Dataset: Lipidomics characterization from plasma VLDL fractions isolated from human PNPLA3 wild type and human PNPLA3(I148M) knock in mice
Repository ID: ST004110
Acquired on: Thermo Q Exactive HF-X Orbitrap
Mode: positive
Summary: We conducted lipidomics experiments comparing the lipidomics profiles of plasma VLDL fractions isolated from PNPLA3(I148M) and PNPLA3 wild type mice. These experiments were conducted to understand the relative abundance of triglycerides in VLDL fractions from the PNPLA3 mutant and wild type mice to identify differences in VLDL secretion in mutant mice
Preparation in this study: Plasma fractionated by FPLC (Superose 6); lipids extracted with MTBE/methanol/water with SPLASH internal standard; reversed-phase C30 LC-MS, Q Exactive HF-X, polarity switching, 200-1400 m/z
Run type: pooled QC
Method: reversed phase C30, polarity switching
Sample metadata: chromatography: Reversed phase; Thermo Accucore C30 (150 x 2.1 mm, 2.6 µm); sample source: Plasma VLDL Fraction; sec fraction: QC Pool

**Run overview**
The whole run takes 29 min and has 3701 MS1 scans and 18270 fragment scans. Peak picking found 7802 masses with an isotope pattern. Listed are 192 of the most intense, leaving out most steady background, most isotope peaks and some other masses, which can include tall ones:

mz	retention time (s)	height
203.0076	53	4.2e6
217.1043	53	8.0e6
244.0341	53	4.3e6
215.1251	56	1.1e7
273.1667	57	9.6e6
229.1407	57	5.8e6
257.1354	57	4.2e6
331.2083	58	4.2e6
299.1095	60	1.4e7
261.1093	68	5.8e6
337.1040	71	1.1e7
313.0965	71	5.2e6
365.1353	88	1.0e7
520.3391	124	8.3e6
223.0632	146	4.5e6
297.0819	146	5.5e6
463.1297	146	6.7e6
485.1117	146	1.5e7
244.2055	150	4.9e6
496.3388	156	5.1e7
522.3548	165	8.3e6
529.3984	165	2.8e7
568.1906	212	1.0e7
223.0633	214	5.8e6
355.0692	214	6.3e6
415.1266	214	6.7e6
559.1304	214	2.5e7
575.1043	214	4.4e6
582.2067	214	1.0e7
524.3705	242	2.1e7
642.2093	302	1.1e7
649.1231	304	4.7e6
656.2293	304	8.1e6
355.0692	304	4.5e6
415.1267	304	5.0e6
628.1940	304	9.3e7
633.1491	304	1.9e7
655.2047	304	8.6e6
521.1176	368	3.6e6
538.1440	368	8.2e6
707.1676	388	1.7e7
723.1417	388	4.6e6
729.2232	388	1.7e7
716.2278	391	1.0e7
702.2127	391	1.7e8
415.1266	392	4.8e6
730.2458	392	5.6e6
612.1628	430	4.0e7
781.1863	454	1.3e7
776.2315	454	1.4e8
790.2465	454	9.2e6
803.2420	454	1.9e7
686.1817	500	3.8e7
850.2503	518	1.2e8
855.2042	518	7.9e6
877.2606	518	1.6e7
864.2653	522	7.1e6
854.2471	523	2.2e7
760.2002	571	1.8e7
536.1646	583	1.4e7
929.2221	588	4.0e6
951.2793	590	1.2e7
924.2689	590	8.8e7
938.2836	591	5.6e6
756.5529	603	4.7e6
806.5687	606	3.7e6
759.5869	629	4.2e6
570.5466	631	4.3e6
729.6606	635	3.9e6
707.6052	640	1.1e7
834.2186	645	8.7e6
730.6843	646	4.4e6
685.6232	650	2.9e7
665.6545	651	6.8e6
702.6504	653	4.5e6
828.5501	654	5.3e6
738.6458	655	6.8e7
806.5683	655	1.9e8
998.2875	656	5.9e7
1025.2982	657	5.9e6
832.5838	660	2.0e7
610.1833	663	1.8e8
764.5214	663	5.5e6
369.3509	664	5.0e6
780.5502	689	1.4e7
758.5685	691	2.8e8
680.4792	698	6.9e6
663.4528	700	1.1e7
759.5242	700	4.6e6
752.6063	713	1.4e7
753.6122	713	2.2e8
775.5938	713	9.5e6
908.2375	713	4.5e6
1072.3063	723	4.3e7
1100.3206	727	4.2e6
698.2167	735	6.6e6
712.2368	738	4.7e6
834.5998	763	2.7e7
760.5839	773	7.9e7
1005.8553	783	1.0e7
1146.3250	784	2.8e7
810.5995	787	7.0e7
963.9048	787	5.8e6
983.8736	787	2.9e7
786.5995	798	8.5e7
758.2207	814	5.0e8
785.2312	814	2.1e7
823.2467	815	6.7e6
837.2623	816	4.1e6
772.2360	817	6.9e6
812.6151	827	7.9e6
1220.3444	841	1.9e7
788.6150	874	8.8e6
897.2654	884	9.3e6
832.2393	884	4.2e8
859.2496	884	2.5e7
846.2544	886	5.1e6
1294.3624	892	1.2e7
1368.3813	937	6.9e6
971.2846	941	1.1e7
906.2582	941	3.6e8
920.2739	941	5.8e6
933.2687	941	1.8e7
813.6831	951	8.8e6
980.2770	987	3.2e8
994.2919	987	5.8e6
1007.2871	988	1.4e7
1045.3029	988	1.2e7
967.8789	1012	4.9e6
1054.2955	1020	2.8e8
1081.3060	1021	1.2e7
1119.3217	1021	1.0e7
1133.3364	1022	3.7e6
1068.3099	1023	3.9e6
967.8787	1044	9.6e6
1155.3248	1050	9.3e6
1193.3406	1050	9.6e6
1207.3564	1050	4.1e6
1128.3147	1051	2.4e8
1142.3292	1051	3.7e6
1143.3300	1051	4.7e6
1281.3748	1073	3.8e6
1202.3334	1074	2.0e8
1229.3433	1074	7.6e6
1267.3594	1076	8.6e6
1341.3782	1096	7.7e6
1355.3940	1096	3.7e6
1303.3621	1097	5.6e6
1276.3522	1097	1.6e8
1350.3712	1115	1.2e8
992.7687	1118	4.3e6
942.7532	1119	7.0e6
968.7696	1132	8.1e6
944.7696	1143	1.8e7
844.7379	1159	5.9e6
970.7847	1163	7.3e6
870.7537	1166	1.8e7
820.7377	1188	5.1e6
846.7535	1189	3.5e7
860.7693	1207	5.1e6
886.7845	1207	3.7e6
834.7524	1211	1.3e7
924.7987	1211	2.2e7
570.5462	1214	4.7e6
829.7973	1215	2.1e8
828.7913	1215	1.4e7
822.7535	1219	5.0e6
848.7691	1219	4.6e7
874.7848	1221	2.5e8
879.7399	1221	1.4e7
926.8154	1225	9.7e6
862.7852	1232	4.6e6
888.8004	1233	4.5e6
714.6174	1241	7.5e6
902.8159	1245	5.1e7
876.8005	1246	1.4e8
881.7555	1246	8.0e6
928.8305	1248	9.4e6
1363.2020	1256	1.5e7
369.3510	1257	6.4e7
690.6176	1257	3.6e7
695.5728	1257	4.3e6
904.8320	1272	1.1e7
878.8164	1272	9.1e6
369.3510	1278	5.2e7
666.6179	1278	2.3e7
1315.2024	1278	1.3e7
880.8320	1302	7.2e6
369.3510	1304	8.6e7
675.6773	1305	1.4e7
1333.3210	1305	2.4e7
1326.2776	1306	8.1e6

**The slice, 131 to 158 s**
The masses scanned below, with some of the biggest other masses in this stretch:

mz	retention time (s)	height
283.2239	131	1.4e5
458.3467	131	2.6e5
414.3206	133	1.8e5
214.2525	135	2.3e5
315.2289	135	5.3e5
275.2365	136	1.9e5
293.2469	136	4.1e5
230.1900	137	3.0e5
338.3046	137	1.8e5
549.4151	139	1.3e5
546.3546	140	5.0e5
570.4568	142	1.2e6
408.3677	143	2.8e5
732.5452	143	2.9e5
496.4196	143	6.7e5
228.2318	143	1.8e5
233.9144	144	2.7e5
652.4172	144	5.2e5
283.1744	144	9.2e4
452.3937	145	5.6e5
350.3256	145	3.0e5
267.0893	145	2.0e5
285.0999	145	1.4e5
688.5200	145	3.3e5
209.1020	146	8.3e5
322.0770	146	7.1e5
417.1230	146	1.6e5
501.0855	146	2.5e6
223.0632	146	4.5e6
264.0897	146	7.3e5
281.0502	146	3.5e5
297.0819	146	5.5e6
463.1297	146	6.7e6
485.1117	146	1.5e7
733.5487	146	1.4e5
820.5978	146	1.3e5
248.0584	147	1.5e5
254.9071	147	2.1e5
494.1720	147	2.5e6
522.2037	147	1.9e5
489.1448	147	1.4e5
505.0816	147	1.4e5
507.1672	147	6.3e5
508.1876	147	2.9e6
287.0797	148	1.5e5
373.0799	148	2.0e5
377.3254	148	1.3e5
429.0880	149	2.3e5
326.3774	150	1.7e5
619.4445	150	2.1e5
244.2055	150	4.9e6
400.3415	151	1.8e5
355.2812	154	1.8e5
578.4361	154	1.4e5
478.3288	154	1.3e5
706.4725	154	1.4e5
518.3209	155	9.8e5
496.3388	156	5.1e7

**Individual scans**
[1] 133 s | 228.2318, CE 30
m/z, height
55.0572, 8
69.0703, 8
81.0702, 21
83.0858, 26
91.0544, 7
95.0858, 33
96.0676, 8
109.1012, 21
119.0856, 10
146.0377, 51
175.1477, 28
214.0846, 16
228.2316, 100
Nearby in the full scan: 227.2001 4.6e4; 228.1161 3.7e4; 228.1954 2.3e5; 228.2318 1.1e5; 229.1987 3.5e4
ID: Best ion formula, uncertain: C14H30NO+. The spectrum may be mixed.

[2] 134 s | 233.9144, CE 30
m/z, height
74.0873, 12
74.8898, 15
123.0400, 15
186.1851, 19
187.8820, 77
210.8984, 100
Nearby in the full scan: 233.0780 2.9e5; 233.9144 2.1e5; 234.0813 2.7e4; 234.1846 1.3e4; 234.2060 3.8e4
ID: Reads as inorganic or metal-containing ion. A better scan would help confirm this. (p = 0.78)

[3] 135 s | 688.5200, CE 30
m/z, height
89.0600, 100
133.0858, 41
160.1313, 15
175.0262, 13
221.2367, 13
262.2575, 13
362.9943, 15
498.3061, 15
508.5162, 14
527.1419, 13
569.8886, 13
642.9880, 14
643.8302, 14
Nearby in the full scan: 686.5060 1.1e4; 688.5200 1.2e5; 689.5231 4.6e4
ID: Likely formula C34H70O12 ([M+NH4]+, ion C34H74NO12+). A better scan would help confirm this. (p = 0.78).
Possible structures for C34H70O12 [M+NH4]+ (probability):
  CCCCCCCCCCCCOCCOCCOCCOCCOCCOCCOCCOCCOCCOCCOCCO: 0.36
  other: 0.64
Assigned peaks:
  m/z 89.0600 C4H9O2+
  m/z 133.0858 C6H13O3+
  m/z 175.0262 C9H5NO3+•

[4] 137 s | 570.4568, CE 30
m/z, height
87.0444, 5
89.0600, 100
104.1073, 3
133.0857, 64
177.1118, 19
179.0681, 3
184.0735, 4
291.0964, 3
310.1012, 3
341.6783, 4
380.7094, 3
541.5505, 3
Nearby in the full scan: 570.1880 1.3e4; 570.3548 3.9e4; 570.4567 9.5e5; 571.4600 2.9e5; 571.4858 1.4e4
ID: Likely formula C29H60O9 ([M+NH4]+, ion C29H64NO9+). (p = 0.94).
Possible structures for C29H60O9 [M+NH4]+ (probability):
  CCCCCCCCCCCC(C)OCCOCCOCCOCCOCCOCCOCCOCCO: 0.26
  CCCCCCCCCCCCCOCCOCCOCCOCCOCCOCCOCCOCCO: 0.14
  CCCCCCCCCCC(CC)OCCOCCOCCOCCOCCOCCOCCOCCO (in silico): 0.04
  CCCCCCC(CCCCCC)OCCOCCOCCOCCOCCOCCOCCOCCO (in silico): 0.03
  other: 0.53
Assigned peaks:
  m/z 87.0444 C4H7O2+
  m/z 89.0600 C4H9O2+
  m/z 133.0857 C6H13O3+
  m/z 177.1118 C8H17O4+

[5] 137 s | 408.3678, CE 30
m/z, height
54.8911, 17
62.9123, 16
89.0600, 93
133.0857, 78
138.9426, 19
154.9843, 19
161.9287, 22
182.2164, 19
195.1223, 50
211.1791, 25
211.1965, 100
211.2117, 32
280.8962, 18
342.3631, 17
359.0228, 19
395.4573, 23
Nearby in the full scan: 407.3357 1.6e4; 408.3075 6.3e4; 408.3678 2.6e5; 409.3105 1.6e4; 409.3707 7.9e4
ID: Best ion formula, uncertain: C22H50NO5+. The call may need more than this one scan. Much of the strong signal is not assigned to this ion.

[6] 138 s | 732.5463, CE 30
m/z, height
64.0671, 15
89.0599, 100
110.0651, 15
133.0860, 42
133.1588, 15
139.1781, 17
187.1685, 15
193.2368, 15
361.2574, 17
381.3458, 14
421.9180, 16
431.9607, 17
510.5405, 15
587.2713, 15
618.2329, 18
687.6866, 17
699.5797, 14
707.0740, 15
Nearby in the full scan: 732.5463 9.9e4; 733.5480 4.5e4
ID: Likely formula C36H74O13 ([M+NH4]+, ion C36H78NO13+). Much of the strong signal is not assigned to this ion.

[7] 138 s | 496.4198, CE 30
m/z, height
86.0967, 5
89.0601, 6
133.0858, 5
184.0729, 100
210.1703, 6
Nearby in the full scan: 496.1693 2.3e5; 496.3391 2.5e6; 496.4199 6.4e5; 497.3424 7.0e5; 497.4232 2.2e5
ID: Fragments with one fitting formula: 89.0601 C4H9O2+, 86.0967 C5H12N+. The spectrum may be mixed.

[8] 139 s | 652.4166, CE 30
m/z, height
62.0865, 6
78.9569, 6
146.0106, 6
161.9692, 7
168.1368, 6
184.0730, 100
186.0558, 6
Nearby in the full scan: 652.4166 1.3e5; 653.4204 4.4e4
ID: Tentatively the lipid PC 24:1;O2 (C32H63NO10P, [M]+). A better scan would help confirm this. (p = 0.69).
Assigned peaks:
  m/z 184.0730 C5H15NO4P+
  m/z 186.0558 C11H8NO2+

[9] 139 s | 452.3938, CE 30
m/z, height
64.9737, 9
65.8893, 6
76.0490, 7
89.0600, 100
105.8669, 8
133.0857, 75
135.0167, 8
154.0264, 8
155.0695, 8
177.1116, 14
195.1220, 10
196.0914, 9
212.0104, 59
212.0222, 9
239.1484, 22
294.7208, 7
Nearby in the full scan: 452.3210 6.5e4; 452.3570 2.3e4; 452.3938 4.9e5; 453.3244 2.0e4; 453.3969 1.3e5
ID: Likely formula C24H50O6 ([M+NH4]+, ion C24H54NO6+). (p = 0.92).
Assigned peaks:
  m/z 155.0695 C8H11O3+
  m/z 195.1220 C8H19O5+
  m/z 239.1484 C10H23O6+

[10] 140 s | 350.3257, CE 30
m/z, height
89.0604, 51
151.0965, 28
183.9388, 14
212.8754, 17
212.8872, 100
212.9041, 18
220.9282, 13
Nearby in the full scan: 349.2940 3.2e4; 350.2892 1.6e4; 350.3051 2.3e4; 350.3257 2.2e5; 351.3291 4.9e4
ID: Best ion formula, uncertain: C19H44NO4+. Much of the strong signal is not assigned to this ion.

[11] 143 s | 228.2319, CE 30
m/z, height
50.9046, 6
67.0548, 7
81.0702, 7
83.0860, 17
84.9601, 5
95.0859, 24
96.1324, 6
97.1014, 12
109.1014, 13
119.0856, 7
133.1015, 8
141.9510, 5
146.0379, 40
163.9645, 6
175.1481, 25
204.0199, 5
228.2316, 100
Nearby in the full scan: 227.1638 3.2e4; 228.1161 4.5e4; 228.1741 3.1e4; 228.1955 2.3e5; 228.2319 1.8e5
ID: Best ion formula, uncertain: C14H30NO+. The spectrum may be mixed.

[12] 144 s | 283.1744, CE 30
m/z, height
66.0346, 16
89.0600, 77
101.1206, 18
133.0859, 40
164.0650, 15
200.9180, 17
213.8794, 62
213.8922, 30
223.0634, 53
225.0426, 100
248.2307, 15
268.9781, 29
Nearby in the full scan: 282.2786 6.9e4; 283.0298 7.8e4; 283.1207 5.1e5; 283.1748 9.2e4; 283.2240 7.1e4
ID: Best ion formula, uncertain: C12H27O7+. Much of the strong signal is not assigned to this ion. The spectrum may be mixed.

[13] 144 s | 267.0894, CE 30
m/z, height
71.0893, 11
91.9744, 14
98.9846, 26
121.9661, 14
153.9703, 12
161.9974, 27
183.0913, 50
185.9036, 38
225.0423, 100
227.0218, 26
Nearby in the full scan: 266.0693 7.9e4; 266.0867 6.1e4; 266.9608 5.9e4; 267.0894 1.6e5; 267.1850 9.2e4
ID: Reads as siloxane background ion. (p = 0.95) The spectrum may be mixed.

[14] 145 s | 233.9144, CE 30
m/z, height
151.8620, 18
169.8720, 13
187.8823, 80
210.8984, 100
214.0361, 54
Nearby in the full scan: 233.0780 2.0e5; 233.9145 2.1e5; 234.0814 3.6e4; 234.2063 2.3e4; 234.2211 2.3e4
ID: Reads as inorganic or metal-containing ion. (p = 0.80)

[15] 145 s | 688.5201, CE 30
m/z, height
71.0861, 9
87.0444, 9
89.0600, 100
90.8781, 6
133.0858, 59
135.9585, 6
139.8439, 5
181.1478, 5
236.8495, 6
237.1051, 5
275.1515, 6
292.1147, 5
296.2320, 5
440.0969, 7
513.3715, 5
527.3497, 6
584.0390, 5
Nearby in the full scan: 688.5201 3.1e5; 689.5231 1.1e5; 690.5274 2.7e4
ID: Likely formula C34H70O12 ([M+NH4]+, ion C34H74NO12+). (p = 0.80). Likely class: Organooxygen compounds.
Possible structures for C34H70O12 [M+NH4]+ (probability):
  CCCCCCCCCCCCOCCOCCOCCOCCOCCOCCOCCOCCOCCOCCOCCO: 0.51
  other: 0.49
Assigned peaks:
  m/z 71.0861 C5H11+
  m/z 87.0444 C4H7O2+
  m/z 89.0600 C4H9O2+
  m/z 133.0858 C6H13O3+

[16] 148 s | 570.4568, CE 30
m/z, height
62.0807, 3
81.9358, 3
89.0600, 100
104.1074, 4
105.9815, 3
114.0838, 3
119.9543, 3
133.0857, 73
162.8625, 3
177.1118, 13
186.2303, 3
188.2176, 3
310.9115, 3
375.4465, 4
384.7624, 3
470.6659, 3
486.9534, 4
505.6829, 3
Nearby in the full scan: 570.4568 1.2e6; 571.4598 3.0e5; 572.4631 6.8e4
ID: Likely formula C29H60O9 ([M+NH4]+, ion C29H64NO9+). (p = 0.92).
Possible structures for C29H60O9 [M+NH4]+ (probability):
  CCCCCCCCCCCC(C)OCCOCCOCCOCCOCCOCCOCCOCCO: 0.26
  CCCCCCCCCCCCCOCCOCCOCCOCCOCCOCCOCCOCCO: 0.14
  CCCCCCCCCCC(CC)OCCOCCOCCOCCOCCOCCOCCOCCO (in silico): 0.04
  CCCCCCC(CCCCCC)OCCOCCOCCOCCOCCOCCOCCOCCO (in silico): 0.03
  other: 0.53
Assigned peaks:
  m/z 89.0600 C4H9O2+
  m/z 133.0857 C6H13O3+
  m/z 177.1118 C8H17O4+

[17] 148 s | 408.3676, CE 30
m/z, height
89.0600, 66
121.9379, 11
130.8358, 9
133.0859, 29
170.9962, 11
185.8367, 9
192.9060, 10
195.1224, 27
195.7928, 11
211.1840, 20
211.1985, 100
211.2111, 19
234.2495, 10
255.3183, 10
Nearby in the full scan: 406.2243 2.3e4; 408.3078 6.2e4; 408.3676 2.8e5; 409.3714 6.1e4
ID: Composition C22H50NO5+; not identified further. A better scan would help confirm this. Much of the strong signal is not assigned to this ion.

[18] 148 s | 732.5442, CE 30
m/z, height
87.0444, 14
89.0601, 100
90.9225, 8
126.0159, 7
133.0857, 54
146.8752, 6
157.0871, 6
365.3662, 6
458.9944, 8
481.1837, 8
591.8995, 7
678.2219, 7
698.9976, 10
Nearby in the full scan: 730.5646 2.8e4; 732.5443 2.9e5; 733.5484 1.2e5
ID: Tentatively CCCCCCCCCCCCOCCOCCOCCOCCOCCOCCOCCOCCOCCOCCOCCOCCO or a related isomer (C36H74O13, [M+NH4]+). (p = 0.52).
Possible structures for C36H74O13 [M+NH4]+ (probability):
  CCCCCCCCCCCCOCCOCCOCCOCCOCCOCCOCCOCCOCCOCCOCCOCCO: 0.45
  CCCCCCCCCCCCC(O)COCCOCCOCCOCCOCCOCCOCCOCCOCCOCCOCCO: 0.03
  other: 0.52
Assigned peaks:
  m/z 87.0444 C4H7O2+
  m/z 89.0601 C4H9O2+
  m/z 133.0857 C6H13O3+
  m/z 157.0871 C8H13O3+

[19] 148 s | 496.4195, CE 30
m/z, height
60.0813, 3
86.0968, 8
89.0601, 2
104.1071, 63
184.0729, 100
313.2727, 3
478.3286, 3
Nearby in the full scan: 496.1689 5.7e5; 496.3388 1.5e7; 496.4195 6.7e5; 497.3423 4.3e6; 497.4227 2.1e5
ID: Fragments with one fitting formula: 104.1071 C5H14NO+, 86.0968 C5H12N+. The spectrum may be mixed.

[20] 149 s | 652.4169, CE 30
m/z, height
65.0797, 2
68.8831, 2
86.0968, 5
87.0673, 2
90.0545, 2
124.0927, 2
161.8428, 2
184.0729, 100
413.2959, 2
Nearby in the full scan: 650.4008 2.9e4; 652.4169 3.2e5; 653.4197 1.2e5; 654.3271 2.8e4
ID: Probably PC 24:1;O2, C32H63NO10P, as [M]+. (p = 0.74).
Assigned peaks:
  m/z 86.0968 C5H12N+
  m/z 184.0729 C5H15NO4P+

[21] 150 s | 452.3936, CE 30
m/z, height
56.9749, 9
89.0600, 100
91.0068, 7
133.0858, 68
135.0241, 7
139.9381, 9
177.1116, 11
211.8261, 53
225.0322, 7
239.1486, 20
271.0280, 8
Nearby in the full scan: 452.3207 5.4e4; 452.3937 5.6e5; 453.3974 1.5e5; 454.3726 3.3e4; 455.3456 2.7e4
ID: Likely formula C24H50O6 ([M+NH4]+, ion C24H54NO6+). (p = 0.93). Likely class: Organooxygen compounds.
Assigned peaks:
  m/z 239.1486 C10H23O6+

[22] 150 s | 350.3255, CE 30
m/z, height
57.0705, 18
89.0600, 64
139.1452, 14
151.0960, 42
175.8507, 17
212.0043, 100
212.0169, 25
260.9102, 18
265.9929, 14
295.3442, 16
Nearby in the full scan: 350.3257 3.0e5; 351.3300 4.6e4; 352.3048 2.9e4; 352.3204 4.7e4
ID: Best ion formula, uncertain: C19H44NO4+. The call may need more than this one scan. Much of the strong signal is not assigned to this ion.

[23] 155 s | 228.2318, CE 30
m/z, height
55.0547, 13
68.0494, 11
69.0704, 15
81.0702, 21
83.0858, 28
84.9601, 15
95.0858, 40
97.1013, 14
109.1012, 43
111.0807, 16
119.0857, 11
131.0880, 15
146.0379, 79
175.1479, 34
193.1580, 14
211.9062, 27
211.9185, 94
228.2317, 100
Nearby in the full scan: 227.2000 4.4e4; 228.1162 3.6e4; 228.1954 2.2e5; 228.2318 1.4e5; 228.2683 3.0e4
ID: Best ion formula, uncertain: C14H30NO+. The call may need more than this one scan. The spectrum may be mixed.

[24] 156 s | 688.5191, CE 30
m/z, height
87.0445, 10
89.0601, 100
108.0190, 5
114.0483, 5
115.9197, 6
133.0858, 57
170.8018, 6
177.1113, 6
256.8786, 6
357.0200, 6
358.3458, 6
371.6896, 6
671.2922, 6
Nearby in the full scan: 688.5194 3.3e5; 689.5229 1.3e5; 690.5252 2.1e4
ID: Likely formula C34H70O12 ([M+NH4]+, ion C34H74NO12+). (p = 0.84).
Possible structures for C34H70O12 [M+NH4]+ (probability):
  CCCCCCCCCCCCOCCOCCOCCOCCOCCOCCOCCOCCOCCOCCOCCO: 0.18
  CCCCCCCCCCC(C)OCCOCCOCCOCCOCCOCCOCCOCCOCCOCCOCCO (in silico): 0.04
  other: 0.78
Assigned peaks:
  m/z 87.0445 C4H7O2+
  m/z 89.0601 C4H9O2+
  m/z 133.0858 C6H13O3+
  m/z 177.1113 C8H17O4+

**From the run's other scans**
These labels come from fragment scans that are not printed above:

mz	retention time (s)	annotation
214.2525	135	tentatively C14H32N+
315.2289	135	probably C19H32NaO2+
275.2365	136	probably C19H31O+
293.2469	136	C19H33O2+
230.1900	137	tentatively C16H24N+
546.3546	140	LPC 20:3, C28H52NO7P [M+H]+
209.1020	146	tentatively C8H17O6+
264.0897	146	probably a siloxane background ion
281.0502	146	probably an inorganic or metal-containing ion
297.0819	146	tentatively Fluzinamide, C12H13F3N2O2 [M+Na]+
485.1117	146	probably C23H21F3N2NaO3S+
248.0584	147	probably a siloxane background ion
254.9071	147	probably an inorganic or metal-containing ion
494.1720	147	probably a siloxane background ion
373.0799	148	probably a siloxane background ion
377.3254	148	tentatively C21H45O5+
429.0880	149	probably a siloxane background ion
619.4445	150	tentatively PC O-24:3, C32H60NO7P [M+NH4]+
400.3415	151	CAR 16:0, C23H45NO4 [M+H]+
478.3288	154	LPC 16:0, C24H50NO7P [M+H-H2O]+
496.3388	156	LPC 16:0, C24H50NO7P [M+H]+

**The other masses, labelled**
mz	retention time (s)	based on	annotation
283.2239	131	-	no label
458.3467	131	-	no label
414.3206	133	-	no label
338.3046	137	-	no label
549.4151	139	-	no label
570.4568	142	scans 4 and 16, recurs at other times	probably C29H60O9 [M+NH4]+ (perhaps background, or a peak's tail)
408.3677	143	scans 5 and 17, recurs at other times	tentatively C22H50NO5+ (the spectrum may be mixed) (perhaps background, or a peak's tail)
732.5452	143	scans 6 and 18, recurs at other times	tentatively CCCCCCCCCCCCOCCOCCOCCOCCOCCOCCOCCOCCOCCOCCOCCOCCO or an isomer, C36H74O13 [M+NH4]+, usually a lab contaminant (perhaps background, or a peak's tail)
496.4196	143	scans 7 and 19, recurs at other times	no label (perhaps background, or a peak's tail)
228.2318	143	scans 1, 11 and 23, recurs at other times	tentatively C14H30NO+ (the spectrum may be mixed) (perhaps background, or a peak's tail)
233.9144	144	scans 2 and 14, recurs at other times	probably an inorganic or metal-containing ion (perhaps background, or a peak's tail)
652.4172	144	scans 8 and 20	likely PC 24:1;O2, C32H63NO10P [M]+
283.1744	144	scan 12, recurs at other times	tentatively C12H27O7+ (the spectrum may be mixed) (perhaps background, or a peak's tail)
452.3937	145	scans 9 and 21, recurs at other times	probably C24H50O6 [M+NH4]+ (perhaps background, or a peak's tail)
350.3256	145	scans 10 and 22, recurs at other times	tentatively C19H44NO4+ (the spectrum may be mixed) (perhaps background, or a peak's tail)
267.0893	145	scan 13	probably a siloxane background ion
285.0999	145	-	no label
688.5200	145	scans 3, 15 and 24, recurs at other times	probably C34H70O12 [M+NH4]+ (perhaps background, or a peak's tail)
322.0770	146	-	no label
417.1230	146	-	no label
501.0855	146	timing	probably [M+K]+ of the molecule that gives 485.1117 (C23H21F3N2O3S)
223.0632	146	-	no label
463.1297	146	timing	probably [M+H]+ of the molecule that gives 485.1117 (C23H21F3N2O3S)
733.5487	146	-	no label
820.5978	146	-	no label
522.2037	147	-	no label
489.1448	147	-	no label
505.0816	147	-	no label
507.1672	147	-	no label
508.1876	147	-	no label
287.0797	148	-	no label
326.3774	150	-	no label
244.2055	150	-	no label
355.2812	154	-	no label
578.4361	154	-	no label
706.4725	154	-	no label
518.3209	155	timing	probably [M+Na]+ of the molecule that gives 496.3388 (LPC 16:0)

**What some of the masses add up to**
- At 146 s, 3 masses probably come from one molecule, C23H21F3N2O3S: 485.1117 [M+Na]+, 463.1297 [M+H]+ and 501.0855 [M+K]+.
- At 156 s, 2 masses probably come from one molecule, LPC 16:0 (C24H50NO7P): 496.3388 [M+H]+ and 518.3209 [M+Na]+.